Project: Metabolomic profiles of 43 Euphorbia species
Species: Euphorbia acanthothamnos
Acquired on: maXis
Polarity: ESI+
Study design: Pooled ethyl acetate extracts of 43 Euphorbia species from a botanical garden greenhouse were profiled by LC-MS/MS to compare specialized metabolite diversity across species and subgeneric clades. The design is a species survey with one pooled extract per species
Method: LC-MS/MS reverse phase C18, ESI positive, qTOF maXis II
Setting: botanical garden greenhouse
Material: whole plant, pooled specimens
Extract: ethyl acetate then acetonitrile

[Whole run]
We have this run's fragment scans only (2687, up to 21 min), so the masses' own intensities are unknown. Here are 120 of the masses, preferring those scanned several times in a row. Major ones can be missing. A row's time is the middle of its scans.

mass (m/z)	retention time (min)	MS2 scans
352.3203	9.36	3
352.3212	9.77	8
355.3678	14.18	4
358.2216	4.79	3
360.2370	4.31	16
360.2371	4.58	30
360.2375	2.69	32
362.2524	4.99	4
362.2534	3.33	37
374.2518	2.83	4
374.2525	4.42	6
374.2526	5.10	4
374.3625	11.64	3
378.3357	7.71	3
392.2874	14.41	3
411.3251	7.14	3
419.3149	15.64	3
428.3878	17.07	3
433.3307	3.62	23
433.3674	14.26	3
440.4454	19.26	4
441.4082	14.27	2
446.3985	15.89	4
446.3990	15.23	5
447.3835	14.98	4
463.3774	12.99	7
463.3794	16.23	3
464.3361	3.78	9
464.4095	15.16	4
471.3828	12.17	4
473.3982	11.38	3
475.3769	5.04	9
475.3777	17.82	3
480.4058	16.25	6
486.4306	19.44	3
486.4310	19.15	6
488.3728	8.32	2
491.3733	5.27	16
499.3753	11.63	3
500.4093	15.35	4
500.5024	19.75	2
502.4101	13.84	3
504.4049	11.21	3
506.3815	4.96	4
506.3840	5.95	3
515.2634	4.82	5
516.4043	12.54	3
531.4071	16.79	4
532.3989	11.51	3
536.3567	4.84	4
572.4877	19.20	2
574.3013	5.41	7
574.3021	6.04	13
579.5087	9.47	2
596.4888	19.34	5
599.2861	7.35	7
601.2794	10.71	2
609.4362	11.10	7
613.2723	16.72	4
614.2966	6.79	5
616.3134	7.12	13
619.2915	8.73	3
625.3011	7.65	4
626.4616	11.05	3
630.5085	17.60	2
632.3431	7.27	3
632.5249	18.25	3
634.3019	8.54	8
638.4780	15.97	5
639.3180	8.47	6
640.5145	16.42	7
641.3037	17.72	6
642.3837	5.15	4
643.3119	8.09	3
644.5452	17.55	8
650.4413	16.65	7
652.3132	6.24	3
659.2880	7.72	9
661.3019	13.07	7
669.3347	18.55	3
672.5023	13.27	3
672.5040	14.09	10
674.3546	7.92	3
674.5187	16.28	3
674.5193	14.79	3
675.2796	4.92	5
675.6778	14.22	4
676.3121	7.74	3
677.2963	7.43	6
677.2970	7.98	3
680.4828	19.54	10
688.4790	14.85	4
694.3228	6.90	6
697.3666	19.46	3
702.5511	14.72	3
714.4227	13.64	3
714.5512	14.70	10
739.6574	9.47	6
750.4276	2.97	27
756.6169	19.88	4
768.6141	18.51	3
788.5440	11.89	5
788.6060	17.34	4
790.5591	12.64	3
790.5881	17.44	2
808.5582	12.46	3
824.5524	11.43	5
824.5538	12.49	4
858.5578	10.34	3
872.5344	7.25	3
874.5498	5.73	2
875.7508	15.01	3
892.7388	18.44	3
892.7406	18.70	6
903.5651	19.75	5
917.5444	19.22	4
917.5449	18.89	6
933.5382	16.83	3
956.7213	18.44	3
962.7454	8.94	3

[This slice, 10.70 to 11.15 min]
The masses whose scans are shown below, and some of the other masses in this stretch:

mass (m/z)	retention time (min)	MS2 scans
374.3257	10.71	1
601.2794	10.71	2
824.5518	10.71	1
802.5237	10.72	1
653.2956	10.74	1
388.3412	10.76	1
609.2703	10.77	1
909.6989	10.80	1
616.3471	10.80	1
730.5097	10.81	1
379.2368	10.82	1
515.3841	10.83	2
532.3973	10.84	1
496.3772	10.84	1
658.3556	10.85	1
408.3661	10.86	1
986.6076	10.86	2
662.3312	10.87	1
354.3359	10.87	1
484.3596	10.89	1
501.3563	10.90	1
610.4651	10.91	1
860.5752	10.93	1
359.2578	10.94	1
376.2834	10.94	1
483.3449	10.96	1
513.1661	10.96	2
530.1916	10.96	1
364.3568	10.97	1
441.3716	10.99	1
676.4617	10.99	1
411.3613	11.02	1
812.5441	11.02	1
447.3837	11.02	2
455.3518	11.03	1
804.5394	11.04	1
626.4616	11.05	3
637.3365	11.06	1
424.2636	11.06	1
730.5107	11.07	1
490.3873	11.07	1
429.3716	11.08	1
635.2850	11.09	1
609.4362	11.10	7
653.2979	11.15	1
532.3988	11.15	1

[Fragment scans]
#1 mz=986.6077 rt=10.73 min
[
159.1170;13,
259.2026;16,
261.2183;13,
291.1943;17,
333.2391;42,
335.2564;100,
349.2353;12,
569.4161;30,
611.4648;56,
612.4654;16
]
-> No annotation.

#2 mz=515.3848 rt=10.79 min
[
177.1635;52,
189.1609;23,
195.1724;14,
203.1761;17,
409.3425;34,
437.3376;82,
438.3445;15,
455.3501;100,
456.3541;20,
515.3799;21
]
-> Formula candidates: C31H51N2O4+ 0.11.

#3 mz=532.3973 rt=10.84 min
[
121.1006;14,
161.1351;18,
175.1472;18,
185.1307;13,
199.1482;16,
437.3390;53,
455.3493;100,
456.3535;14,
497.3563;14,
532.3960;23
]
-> Tentative composition C32H54NO5+.
Peak formulas, by exact mass:
175.1472 C13H19+
185.1307 C14H17+
437.3390 C30H45O2+
455.3493 C30H47O3+ (C2H7NO2 lost)
532.3960 precursor

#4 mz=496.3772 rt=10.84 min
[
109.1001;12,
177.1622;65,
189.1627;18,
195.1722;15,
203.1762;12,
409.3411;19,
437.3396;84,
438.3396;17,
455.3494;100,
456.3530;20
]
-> Tentative composition C32H50NO3+.
Peak formulas, by exact mass:
109.1001 C8H13+
177.1622 C13H21+
189.1627 C14H21+
195.1722 C13H23O+
437.3396 C30H45O2+ (C2H5NO lost)
455.3494 C30H47O3+ (C2H3N lost)

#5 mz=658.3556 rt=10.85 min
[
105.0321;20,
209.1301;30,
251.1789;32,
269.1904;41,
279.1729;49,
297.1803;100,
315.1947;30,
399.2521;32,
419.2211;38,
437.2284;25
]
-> Not annotated.

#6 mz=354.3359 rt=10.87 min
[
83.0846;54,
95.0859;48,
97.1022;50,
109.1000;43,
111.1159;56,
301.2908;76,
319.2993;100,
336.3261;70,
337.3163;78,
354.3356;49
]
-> Ion formula C22H44NO2+; adduct and structure open.

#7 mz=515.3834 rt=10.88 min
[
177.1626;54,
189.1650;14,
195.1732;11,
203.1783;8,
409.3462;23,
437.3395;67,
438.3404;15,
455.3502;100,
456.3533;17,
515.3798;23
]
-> Formula candidates: C31H51N2O4+ 0.40.

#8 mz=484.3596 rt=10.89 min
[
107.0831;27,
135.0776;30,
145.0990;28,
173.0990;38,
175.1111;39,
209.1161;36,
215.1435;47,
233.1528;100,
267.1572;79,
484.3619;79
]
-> No confident match or formula.

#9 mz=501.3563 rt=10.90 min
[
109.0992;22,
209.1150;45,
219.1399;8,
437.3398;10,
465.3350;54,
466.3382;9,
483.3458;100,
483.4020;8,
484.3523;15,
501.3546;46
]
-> Ion C31H49O5+, likely [M+H]+ of C31H48O5; structure open.
Peak formulas, by exact mass:
209.1150 C12H17O3+
437.3398 C30H45O2+ (CH2O2 + H2O lost)
465.3350 C31H45O3+ (2 H2O lost)
483.3458 C31H47O4+ (H2O lost)
484.3523 C31H48O4+•
501.3546 precursor

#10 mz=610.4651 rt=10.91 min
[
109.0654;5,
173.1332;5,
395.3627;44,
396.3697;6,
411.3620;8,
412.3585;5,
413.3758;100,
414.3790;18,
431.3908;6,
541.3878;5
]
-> Ion C35H64NO7+, likely [M+NH4]+ of C35H60O7; structure open.
Peak formulas, by exact mass:
413.3758 C29H49O+

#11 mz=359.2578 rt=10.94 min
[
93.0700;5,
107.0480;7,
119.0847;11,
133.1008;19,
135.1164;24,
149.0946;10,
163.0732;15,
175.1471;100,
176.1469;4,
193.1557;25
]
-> Tentative composition C23H35O3+.
Peak formulas, by exact mass:
93.0700 C7H9+
107.0480 C7H7O+
119.0847 C9H11+
133.1008 C10H13+
135.1164 C10H15+
149.0946 C10H13O+
175.1471 C13H19+

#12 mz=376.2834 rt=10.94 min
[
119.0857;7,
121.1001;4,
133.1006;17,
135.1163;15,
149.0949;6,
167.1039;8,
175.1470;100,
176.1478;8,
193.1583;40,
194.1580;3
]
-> Ion C23H38NO3+, likely [M+NH4]+ of C23H34O3; structure open.
Peak formulas, by exact mass:
119.0857 C9H11+
133.1006 C10H13+
135.1163 C10H15+
149.0949 C10H13O+
175.1470 C13H19+
193.1583 C13H21O+

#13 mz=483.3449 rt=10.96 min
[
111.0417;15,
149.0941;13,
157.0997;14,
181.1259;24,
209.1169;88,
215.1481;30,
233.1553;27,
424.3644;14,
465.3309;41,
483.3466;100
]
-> Appears at about the same time as scan 9, and together they fit one molecule, C31H48O5, as [M+H]+ there and [M+H-H2O]+ here. From this scan alone: Losses from the precursor: H2O to 465.3309. Small ions: 157.0997 C12H13+.

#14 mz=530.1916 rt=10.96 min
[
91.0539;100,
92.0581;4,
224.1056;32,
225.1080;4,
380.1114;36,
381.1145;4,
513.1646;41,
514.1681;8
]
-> Formula candidates: C29H28N3O7+ 0.70; C24H33N3NaO7S+ 0.16. If C29H28N3O7+: fragment formulas: 513.1646 C29H25N2O7+, 380.1114 C21H18NO6+, 224.1056 C15H14NO+, 91.0539 C7H7+.

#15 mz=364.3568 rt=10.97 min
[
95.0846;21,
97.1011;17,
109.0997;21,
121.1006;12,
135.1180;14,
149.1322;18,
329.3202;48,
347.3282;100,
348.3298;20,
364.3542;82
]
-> Ion formula C24H46NO+; adduct and structure open.
Peak formulas, by exact mass:
95.0846 C7H11+
97.1011 C7H13+
109.0997 C8H13+
149.1322 C11H17+
347.3282 C24H43O+ (NH3 lost)
364.3542 precursor

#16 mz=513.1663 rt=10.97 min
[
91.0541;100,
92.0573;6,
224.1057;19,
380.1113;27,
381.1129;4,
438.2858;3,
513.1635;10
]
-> Small ions: 91.0541 C7H7+. Commonly read as 91.0541 (benzyl or tropylium), though other structures fit. Formula candidates: C17H29N4O14+ 0.21.

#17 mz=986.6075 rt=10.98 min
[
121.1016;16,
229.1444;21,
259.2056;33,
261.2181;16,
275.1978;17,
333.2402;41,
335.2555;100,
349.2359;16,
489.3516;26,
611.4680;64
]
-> Unassigned.

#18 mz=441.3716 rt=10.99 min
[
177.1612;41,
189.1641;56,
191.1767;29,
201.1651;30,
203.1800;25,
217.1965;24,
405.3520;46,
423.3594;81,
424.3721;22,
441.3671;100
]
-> Losses from the precursor: H2O to 423.3594.

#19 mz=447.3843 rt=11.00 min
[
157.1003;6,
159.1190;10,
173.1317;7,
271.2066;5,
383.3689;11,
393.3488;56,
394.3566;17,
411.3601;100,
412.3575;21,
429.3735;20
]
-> Losses from the precursor: 2 H2O to 411.3601. Formula candidates: C29H51O3+ 0.72. If right, neutral C29H50O3, [M+H]+. If C29H51O3+: peaks explained: 411.3601 C29H47O+, 393.3488 C29H45+, 173.1317 C13H17+, 157.1003 C12H13+.

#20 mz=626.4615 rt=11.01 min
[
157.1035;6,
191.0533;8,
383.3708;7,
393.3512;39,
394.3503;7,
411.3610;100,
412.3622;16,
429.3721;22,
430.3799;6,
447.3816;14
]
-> Ion C35H64NO8+, likely [M+NH4]+ of C35H60O8; structure open. Some main peaks are unassigned, so the spectrum may be mixed.

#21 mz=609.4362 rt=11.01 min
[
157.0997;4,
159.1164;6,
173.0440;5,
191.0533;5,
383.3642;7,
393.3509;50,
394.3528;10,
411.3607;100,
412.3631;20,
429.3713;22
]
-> Appears at about the same time as scan 20, and the two masses fit one molecule, C35H60O8, as [M+NH4]+ there and [M+H]+ here. That would make the ion C35H61O8+.
Peak formulas, by exact mass:
157.0997 C12H13+
159.1164 C12H15+
173.0440 C7H9O5+
191.0533 C7H11O6+
383.3642 C28H47+
411.3607 C29H47O+
429.3713 C29H49O2+

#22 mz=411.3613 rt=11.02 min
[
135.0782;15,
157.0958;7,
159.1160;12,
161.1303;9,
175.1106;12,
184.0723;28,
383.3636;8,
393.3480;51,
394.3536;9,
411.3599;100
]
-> Losses from the precursor: H2O to 393.3480, CO to 383.3636. Small ions: 159.1160 C12H15+.

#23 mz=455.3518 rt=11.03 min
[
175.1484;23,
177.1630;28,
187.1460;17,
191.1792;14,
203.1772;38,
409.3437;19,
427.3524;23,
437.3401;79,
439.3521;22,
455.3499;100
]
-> Ion formula C30H47O3+; adduct and structure open.
Peak formulas, by exact mass:
177.1630 C13H21+
187.1460 C14H19+
203.1772 C15H23+
409.3437 C29H45O+ (CH2O2 lost)
427.3524 C29H47O2+ (CO lost)
437.3401 C30H45O2+ (H2O lost)
455.3499 precursor

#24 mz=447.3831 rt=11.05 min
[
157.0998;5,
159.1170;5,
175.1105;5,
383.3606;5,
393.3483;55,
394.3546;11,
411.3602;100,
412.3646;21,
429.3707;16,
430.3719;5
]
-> Level 3: related to the [M+H]+ ion of cholestan-6-oxo-3,5-diol (LMST01010126), CC(C)CCCC(C)C1CCC2C3CC(=O)C4(O)CC(O)CCC4(C)C3CCC12C, with +C2H4 (+28.0313 Da). Likely C29H50O3, observed as [M+H]+. Treat the relationship as a lead only.
Peak formulas, by exact mass:
157.0998 C12H13+
175.1105 C12H15O+
393.3483 C29H45+ (3 H2O lost)
411.3602 C29H47O+ (2 H2O lost)
429.3707 C29H49O2+ (H2O lost)

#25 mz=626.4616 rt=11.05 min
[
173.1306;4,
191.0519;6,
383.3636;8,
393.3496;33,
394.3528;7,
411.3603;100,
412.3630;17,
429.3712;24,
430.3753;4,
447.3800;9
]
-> Ion C35H64NO8+, likely [M+NH4]+ of C35H60O8; structure open. Some main peaks are unassigned, so the spectrum may be mixed.

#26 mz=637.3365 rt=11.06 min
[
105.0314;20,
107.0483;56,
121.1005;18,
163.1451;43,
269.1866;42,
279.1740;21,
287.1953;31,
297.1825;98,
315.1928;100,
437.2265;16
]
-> Small ions: 107.0483 C7H7O+.

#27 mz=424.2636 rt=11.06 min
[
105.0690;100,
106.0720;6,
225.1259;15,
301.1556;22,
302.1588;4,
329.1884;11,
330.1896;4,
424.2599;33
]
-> Ion formula C30H34NO+; adduct and structure open.
Candidates for C30H30O [M+NH4]+, with the chance of each:
2,4,5-tris(1-phenylethyl)phenol, CC(c1ccccc1)c1cc(C(C)c2ccccc2)c(C(C)c2ccccc2)cc1O 0.23
2,3,6-tris(1-phenylethyl)phenol, CC(c1ccccc1)c1ccc(C(C)c2ccccc2)c(C(C)c2ccccc2)c1O 0.14
2,4,6-tris(1-phenylethyl)phenol, CC(c1ccccc1)c1cc(C(C)c2ccccc2)c(O)c(C(C)c2ccccc2)c1 0.08
2,3,5-tris(1-phenylethyl)phenol, CC(c1ccccc1)c1cc(O)c(C(C)c2ccccc2)c(C(C)c2ccccc2)c1 0.05
3,4,5-tris(1-phenylethyl)phenol, CC(c1ccccc1)c1cc(O)cc(C(C)c2ccccc2)c1C(C)c1ccccc1 0.04
not listed 0.46
Peak formulas, by exact mass:
105.0690 C8H9+
225.1259 C16H17O+
301.1556 C22H21O+
329.1884 C24H25O+ (C6H9N lost)
424.2599 precursor

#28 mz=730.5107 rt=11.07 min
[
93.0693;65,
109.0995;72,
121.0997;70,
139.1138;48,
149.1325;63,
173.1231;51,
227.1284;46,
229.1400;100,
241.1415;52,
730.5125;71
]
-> Small ions: 93.0693 C7H9+.

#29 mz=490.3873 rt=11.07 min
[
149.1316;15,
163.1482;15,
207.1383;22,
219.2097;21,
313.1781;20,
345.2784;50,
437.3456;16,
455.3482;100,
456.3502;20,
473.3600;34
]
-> Tentative composition C30H52NO4+.

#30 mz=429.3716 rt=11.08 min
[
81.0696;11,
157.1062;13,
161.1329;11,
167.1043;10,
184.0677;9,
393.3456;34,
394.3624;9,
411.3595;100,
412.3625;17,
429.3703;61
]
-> Ion formula C29H49O2+; adduct and structure open.
Peak formulas, by exact mass:
81.0696 C6H9+
411.3595 C29H47O+ (H2O lost)
429.3703 precursor

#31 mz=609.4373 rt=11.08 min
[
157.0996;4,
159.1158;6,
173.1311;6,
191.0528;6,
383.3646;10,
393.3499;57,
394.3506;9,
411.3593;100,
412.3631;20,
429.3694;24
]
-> Elutes with scan 20, and together they fit one molecule, C35H60O8, as [M+NH4]+ there and [M+H]+ here. That would make the ion C35H61O8+.
Peak formulas, by exact mass:
157.0996 C12H13+
159.1158 C12H15+
173.1311 C13H17+
383.3646 C28H47+
411.3593 C29H47O+
429.3694 C29H49O2+

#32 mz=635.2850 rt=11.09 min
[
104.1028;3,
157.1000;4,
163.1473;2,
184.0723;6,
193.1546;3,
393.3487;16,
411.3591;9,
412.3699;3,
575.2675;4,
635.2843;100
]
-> Small ions: 163.1473 C12H19+, 157.1000 C12H13+. Formula candidates: C31H48NaO10S+ 0.12.

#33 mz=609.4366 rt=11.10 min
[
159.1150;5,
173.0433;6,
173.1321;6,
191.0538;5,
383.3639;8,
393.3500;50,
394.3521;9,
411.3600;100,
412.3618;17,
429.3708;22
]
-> Elutes with scan 20, and the two masses fit one molecule, C35H60O8, as [M+NH4]+ there and [M+H]+ here. The ion is then C35H61O8+.
Peak formulas, by exact mass:
159.1150 C12H15+
173.0433 C7H9O5+
173.1321 C13H17+
191.0538 C7H11O6+
383.3639 C28H47+
411.3600 C29H47O+
429.3708 C29H49O2+

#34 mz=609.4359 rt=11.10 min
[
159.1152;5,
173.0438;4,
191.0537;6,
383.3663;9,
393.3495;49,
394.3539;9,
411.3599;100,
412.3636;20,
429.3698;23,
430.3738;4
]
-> Appears at about the same time as scan 20, and together they fit one molecule, C35H60O8, as [M+NH4]+ there and [M+H]+ here. So this ion is probably C35H61O8+.
Peak formulas, by exact mass:
159.1152 C12H15+
173.0438 C7H9O5+
191.0537 C7H11O6+
383.3663 C28H47+
411.3599 C29H47O+
429.3698 C29H49O2+

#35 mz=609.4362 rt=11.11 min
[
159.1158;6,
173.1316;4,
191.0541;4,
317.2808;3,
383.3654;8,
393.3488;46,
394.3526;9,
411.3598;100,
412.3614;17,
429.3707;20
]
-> Appears at about the same time as scan 20, and together they fit one molecule, C35H60O8, as [M+NH4]+ there and [M+H]+ here. That would make the ion C35H61O8+.
Peak formulas, by exact mass:
159.1158 C12H15+
191.0541 C7H11O6+
383.3654 C28H47+
411.3598 C29H47O+
429.3707 C29H49O2+

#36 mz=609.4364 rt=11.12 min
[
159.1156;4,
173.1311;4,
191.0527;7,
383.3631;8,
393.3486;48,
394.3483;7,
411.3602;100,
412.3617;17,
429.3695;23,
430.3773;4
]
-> Appears at about the same time as scan 20, and the two masses fit one molecule, C35H60O8, as [M+NH4]+ there and [M+H]+ here. The ion is then C35H61O8+.
Peak formulas, by exact mass:
383.3631 C28H47+
411.3602 C29H47O+
429.3695 C29H49O2+

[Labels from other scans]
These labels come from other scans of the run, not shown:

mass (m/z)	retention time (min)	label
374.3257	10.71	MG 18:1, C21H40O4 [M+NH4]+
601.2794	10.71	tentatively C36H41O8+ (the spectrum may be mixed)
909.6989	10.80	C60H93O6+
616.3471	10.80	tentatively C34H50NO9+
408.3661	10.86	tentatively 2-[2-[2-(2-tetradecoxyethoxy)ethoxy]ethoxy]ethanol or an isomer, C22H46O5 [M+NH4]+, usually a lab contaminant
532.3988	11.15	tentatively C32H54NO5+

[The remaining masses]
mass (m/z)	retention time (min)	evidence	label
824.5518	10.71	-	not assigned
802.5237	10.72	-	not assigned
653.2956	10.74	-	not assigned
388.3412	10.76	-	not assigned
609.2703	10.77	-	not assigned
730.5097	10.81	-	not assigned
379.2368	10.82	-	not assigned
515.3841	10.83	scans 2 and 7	not assigned
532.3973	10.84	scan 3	tentatively C32H54NO5+
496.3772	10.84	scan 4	tentatively C32H50NO3+
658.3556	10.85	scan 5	not assigned
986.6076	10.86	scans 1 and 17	not assigned
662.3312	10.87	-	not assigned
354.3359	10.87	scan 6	probably C22H44NO2+
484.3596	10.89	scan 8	not assigned
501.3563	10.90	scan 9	probably C31H48O5 [M+H]+
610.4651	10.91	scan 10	probably C35H60O7 [M+NH4]+
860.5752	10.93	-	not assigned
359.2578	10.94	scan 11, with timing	probably [M+H]+ of the molecule that gives 376.2834 (C23H34O3)
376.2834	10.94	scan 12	probably C23H34O3 [M+NH4]+
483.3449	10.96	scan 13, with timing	probably [M+H-H2O]+ of the molecule that gives 501.3563 (C31H48O5)
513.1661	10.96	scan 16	not assigned
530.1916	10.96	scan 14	not assigned
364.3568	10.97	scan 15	C24H46NO+
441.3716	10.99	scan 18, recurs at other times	not assigned (perhaps background, or a peak's tail)
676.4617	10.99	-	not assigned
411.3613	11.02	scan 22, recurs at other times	not assigned (perhaps background, or a peak's tail)
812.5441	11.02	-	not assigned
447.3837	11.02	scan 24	probably C29H50O3 [M+H]+
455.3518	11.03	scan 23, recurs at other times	C30H47O3+ (perhaps background, or a peak's tail)
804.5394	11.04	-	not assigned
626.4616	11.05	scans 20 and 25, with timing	probably [M+NH4]+ of the molecule that gives 609.4362 (C35H60O8)
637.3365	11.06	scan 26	not assigned
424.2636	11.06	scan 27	C30H34NO+
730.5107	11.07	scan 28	not assigned
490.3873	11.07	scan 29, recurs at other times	tentatively C30H52NO4+ (perhaps background, or a peak's tail)
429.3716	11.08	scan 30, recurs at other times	C29H49O2+ (perhaps background, or a peak's tail)
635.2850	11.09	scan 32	not assigned
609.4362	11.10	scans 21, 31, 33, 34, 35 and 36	probably C35H60O8 [M+H]+
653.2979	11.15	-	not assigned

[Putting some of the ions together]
- At 10.90 min, 2 masses probably come from one molecule, C31H48O5: 501.3563 [M+H]+ and 483.3449 [M+H-H2O]+.
- At 10.94 min, 2 masses probably come from one molecule, C23H34O3: 376.2834 [M+NH4]+ and 359.2578 [M+H]+.
- At 11.10 min, 2 masses probably come from one molecule, C35H60O8: 609.4362 [M+H]+ and 626.4616 [M+NH4]+.